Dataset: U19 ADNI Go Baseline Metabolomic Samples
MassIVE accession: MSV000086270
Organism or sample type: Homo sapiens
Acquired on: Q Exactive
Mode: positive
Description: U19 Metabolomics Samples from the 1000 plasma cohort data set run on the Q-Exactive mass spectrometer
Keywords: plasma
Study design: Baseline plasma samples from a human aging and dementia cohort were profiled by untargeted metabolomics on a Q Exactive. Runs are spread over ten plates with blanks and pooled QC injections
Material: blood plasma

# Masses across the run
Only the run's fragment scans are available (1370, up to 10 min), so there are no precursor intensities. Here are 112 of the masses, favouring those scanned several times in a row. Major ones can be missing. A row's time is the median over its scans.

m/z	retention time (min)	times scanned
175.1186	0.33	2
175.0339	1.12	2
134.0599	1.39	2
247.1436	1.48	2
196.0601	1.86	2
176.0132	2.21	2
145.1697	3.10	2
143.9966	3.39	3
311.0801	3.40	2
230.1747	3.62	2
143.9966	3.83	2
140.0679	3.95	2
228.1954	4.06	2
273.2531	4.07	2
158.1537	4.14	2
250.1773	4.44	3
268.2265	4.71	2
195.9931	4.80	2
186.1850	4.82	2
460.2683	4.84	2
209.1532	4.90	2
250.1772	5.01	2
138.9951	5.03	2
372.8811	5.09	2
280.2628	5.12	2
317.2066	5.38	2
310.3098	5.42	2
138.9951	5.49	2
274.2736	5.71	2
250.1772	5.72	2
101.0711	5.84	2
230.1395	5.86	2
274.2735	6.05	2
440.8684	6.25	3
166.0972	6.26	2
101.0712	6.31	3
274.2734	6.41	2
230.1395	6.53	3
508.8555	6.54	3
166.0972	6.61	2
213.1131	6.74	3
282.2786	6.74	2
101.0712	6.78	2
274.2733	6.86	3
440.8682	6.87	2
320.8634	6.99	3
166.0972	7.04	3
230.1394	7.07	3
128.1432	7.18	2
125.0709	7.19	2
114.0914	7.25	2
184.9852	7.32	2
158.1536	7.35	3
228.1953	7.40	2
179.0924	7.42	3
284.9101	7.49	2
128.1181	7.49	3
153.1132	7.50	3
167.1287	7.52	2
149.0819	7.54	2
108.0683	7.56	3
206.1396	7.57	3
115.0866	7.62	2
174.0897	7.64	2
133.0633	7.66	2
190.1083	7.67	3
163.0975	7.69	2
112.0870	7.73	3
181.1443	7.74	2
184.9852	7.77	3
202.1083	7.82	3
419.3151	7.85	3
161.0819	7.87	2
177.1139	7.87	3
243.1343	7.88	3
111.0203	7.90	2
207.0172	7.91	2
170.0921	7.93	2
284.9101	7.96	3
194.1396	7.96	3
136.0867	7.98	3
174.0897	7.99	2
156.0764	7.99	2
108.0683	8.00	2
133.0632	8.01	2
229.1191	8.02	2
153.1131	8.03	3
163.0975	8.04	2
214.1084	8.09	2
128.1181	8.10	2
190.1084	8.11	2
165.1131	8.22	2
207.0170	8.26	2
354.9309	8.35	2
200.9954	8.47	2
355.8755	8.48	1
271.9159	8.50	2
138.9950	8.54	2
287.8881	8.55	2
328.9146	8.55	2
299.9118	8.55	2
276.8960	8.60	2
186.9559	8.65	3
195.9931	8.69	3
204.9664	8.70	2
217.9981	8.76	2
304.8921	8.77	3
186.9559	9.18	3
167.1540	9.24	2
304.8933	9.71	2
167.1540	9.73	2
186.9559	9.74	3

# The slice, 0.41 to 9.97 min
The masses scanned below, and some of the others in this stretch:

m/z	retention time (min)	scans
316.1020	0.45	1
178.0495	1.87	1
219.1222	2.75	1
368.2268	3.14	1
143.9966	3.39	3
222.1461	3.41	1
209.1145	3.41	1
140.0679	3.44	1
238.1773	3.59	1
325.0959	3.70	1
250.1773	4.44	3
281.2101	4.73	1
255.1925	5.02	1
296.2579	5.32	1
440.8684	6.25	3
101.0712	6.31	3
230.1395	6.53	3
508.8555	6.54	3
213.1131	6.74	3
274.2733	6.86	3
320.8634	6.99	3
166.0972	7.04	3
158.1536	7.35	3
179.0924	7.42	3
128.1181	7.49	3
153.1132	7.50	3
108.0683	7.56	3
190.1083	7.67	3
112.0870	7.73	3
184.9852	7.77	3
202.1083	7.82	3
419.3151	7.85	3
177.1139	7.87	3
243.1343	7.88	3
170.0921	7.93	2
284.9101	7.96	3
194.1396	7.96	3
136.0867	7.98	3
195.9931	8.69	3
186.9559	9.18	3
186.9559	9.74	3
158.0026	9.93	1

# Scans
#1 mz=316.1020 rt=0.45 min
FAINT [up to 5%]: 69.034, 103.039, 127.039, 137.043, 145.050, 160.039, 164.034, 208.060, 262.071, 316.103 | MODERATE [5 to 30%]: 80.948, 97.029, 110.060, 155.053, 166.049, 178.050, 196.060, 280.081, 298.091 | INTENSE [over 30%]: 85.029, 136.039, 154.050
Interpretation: Ion C13H18NO8+, likely [M+H]+ of C13H17NO8; structure open.
Candidates for C13H17NO8 [M+H]+, with the chance of each:
- O=C(O)c1cc(NC2OC(CO)C(O)C(O)C2O)ccc1O (0.11)
- O=C(O)c1ccc(O)c(NC2OC(CO)C(O)C(O)C2O)c1 (in silico) (0.06)
- O=C(O)c1ccc(NC2OC(CO)C(O)C(O)C2O)cc1O (0.03)
- O=C(O)c1cccc(NOC2OC(CO)C(O)C(O)C2O)c1 (0.03)
- something else (0.77)
Annotated peaks:
- 85.029 C4H5O2+
- 97.029 C5H5O2+
- 110.060 C6H8NO+
- 127.039 C6H7O3+
- 136.039 C7H6NO2+
- 145.050 C6H9O4+
- 154.050 C7H8NO3+
- 166.049 C8H8NO3+
- 178.050 C9H8NO3+
- 196.060 C9H10NO4+
- 208.060 C10H10NO4+
- 262.071 C13H12NO5+
- 280.081 C13H14NO6+
- 298.091 C13H16NO7+
- 316.103 C13H18NO8+ precursor

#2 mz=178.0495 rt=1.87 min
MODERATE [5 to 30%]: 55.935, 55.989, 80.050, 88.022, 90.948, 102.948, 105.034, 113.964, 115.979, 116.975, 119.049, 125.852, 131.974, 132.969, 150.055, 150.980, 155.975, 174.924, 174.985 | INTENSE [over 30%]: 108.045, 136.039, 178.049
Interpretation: Composition C9H8NO3+; not identified further.
Annotated peaks:
- 80.050 C5H6N+
- 105.034 C7H5O+
- 108.045 C6H6NO+
- 119.049 C8H7O+
- 136.039 C7H6NO2+
- 150.055 C8H8NO2+
- 178.049 C9H8NO3+ precursor

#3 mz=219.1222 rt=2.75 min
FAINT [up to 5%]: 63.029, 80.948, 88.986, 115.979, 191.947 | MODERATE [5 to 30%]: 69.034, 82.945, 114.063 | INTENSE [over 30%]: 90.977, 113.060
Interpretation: Ion C10H19O5+, likely [M+H]+ of C10H18O5; structure open.
Candidates for C10H18O5 [M+H]+, with the chance of each:
- 2-[2-(2-hydroxyethoxy)ethoxy]ethyl 2-methylprop-2-enoate, C=C(C)C(=O)OCCOCCOCCO (0.08)
- O=C(OCCOCCOCCO)C1CC1 (in silico) (0.03)
- something else (0.89)
Annotated peaks:
- 69.034 C4H5O+
- 113.060 C6H9O2+

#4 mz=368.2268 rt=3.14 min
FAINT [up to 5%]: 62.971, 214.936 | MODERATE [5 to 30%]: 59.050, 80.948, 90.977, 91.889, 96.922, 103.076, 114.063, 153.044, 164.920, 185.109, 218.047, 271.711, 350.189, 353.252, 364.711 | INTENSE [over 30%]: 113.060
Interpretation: Ion C16H34NO8+, likely [M+NH4]+ of C16H30O8; structure open.
Candidates for C16H30O8 [M+NH4]+, with the chance of each:
- C=C(C)C(=O)OCCOCCOCCOCCOCCOCCO (0.12)
- something else (0.88)
Annotated peaks:
- 59.050 C3H7O+
- 103.076 C5H11O2+
- 113.060 C6H9O2+

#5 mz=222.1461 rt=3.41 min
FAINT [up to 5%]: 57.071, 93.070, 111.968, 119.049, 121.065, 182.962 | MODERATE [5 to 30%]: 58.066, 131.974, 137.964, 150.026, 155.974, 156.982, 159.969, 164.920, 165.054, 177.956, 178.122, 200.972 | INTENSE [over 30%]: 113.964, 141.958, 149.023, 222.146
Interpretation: Likely inorganic or metal-containing ion. This scan alone may not settle the call.

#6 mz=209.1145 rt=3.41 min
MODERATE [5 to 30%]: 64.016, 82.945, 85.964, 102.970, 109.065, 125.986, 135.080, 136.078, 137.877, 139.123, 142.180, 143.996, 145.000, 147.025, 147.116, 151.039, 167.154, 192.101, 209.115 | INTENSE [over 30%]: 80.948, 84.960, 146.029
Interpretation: Composition C10H18NaO3+; not identified further. This ion alone may not settle the call. Some main peaks are unassigned, so the spectrum may be mixed.

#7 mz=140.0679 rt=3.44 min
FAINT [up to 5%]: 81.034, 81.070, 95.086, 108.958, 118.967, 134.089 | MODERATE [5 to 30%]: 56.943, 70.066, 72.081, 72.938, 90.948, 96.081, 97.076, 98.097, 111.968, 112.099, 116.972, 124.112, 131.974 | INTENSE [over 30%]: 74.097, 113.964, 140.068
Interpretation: Low-mass fragments fit 72.081 C4H10N+. Formula: undetermined. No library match.

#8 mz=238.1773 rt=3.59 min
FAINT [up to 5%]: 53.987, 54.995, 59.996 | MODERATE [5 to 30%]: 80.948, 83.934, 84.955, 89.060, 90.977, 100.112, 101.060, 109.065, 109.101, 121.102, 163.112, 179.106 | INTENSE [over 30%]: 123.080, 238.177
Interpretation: Composition C12H25NNaO2+; not identified further. This ion alone may not settle the call.
Annotated peaks:
- 100.112 C6H14N+
- 101.060 C5H9O2+
- 109.065 C7H9O+
- 109.101 C8H13+
- 121.102 C9H13+
- 123.080 C8H11O+
- 238.177 C12H25NNaO2+ precursor

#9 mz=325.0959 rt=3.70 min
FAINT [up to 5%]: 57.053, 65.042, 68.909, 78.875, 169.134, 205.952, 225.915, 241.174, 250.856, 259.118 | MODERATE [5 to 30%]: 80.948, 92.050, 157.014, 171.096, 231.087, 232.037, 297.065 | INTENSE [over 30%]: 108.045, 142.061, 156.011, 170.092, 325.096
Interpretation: Ion C13H17N4O4S+, likely [M+H]+ of C13H16N4O4S; structure open. Likely class: Benzene and substituted derivatives.
Candidates for C13H16N4O4S [M+H]+, with the chance of each:
- CCOc1nc(NS(=O)(=O)c2ccc(N)cc2)cc(OC)n1 (in silico) (0.09)
- CCOc1cc(NS(=O)(=O)c2ccc(N)cc2)nc(OC)n1 (in silico) (0.05)
- CCOc1cc(OC)nc(NS(=O)(=O)c2ccc(N)cc2)n1 (in silico) (0.03)
- something else (0.83)
Annotated peaks:
- 92.050 C6H6N+
- 108.045 C6H6NO+
- 142.061 C5H8N3O2+
- 156.011 C6H6NO2S+
- 170.092 C7H12N3O2+
- 231.087 C11H11N4O2+
- 259.118 C13H15N4O2+
- 297.065 C11H13N4O4S+
- 325.096 C13H17N4O4S+ precursor

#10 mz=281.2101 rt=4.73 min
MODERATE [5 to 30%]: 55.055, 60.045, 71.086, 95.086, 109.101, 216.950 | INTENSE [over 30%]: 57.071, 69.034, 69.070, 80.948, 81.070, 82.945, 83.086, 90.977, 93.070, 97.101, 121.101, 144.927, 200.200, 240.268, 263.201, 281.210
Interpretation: Mass differences fit H2O to 263.201. Low-mass fragments fit 121.101 C9H13+, 109.101 C8H13+, 97.101 C7H13+, 95.086 C7H11+, 93.070 C7H9+, 83.086 C6H11+, 81.070 C6H9+. Formula: undetermined. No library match.

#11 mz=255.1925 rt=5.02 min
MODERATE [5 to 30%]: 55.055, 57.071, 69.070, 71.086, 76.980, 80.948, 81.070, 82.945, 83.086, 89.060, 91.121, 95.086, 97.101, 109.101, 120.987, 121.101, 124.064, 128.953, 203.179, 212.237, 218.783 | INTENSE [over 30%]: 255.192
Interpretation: Ion C13H28NaO3+, likely [M+Na]+ of C13H28O3; structure open. Likely class: Organooxygen compounds. This ion alone may not settle the call.
Annotated peaks:
- 55.055 C4H7+
- 57.071 C4H9+
- 69.070 C5H9+
- 71.086 C5H11+
- 81.070 C6H9+
- 83.086 C6H11+
- 95.086 C7H11+
- 97.101 C7H13+
- 109.101 C8H13+
- 121.101 C9H13+
- 255.192 C13H28NaO3+ precursor

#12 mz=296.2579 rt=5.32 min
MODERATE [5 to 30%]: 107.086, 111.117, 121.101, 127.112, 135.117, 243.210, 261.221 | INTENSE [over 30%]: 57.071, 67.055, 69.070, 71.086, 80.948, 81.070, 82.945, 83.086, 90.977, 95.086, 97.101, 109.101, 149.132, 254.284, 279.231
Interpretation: Composition C18H34NO2+; not identified further.
Annotated peaks:
- 57.071 C4H9+
- 67.055 C5H7+
- 69.070 C5H9+
- 71.086 C5H11+
- 81.070 C6H9+
- 83.086 C6H11+
- 95.086 C7H11+
- 97.101 C7H13+
- 107.086 C8H11+
- 109.101 C8H13+
- 111.117 C8H15+
- 121.101 C9H13+
- 127.112 C8H15O+
- 135.117 C10H15+
- 149.132 C11H17+
- 243.210 C18H27+
- 261.221 C18H29O+
- 279.231 C18H31O2+

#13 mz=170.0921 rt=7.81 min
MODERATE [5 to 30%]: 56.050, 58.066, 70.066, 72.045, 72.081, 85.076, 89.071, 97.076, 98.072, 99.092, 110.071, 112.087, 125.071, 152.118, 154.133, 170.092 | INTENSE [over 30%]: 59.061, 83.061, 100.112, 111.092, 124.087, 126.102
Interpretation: Ion C7H12N3O2+, likely [M+H]+ of C7H11N3O2; structure open.
Candidates, with the chance of each:
- 1-Methyl-L-histidine, Cn1cnc(CC(N)C(=O)O)c1 as [M+H]+ (0.06)
- 3-methylhistidine, C[n+]1c[nH]cc1CC(N)C(=O)O as [M+H]+ (0.06)
- 2-(1H-imidazol-5-ylmethylamino)propanoic acid, CC(NCc1cnc[nH]1)C(=O)O as [M+H]+ (0.04)
- something else (0.84)
Annotated peaks:
- 56.050 C3H6N+
- 58.066 C3H8N+
- 59.061 C2H7N2+
- 70.066 C4H8N+
- 72.045 C3H6NO+
- 72.081 C4H10N+
- 83.061 C4H7N2+
- 85.076 C4H9N2+
- 89.071 C3H9N2O+
- 97.076 C5H9N2+
- 98.072 C4H8N3+
- 99.092 C5H11N2+
- 110.071 C5H8N3+
- 111.092 C6H11N2+
- 112.087 C5H10N3+
- 124.087 C6H10N3+
- 125.071 C6H9N2O+
- 126.102 C6H12N3+
- 170.092 C7H12N3O2+ precursor

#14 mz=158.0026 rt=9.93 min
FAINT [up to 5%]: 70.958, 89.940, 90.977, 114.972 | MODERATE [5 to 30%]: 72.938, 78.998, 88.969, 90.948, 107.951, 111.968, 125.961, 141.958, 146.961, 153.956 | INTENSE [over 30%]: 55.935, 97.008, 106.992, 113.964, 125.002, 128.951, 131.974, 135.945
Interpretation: Likely inorganic or metal-containing ion. This scan alone may not settle the call.

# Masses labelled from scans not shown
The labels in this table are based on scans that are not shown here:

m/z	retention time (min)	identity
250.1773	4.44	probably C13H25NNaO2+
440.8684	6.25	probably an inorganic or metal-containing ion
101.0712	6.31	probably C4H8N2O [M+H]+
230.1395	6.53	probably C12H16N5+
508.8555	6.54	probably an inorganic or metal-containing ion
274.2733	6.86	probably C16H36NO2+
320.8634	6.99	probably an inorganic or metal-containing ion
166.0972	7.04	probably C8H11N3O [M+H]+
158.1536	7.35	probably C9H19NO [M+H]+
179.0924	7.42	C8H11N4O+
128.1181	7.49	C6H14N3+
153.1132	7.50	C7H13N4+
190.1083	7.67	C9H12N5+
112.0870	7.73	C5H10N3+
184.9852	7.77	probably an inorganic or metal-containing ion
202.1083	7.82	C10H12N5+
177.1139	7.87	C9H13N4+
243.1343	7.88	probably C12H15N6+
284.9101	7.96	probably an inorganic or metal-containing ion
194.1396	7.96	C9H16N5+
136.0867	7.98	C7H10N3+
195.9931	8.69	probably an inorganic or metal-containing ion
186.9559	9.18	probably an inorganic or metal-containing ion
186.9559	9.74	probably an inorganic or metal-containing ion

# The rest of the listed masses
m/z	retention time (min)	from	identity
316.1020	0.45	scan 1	probably C13H17NO8 [M+H]+
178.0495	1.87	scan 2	C9H8NO3+
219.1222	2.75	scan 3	probably C10H18O5 [M+H]+
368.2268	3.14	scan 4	probably C16H30O8 [M+NH4]+
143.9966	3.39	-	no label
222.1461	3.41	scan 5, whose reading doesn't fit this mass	no label
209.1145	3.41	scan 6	probably C10H18NaO3+ (the spectrum may be mixed)
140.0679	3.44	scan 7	no label
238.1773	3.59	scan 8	probably C12H25NNaO2+
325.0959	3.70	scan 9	probably C13H16N4O4S [M+H]+
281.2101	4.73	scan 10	no label
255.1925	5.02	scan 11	probably C13H28O3 [M+Na]+
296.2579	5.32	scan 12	C18H34NO2+
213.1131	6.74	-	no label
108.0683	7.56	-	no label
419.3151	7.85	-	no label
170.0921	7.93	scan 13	probably C7H11N3O2 [M+H]+
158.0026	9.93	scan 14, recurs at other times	probably an inorganic or metal-containing ion (perhaps background, or a peak's tail)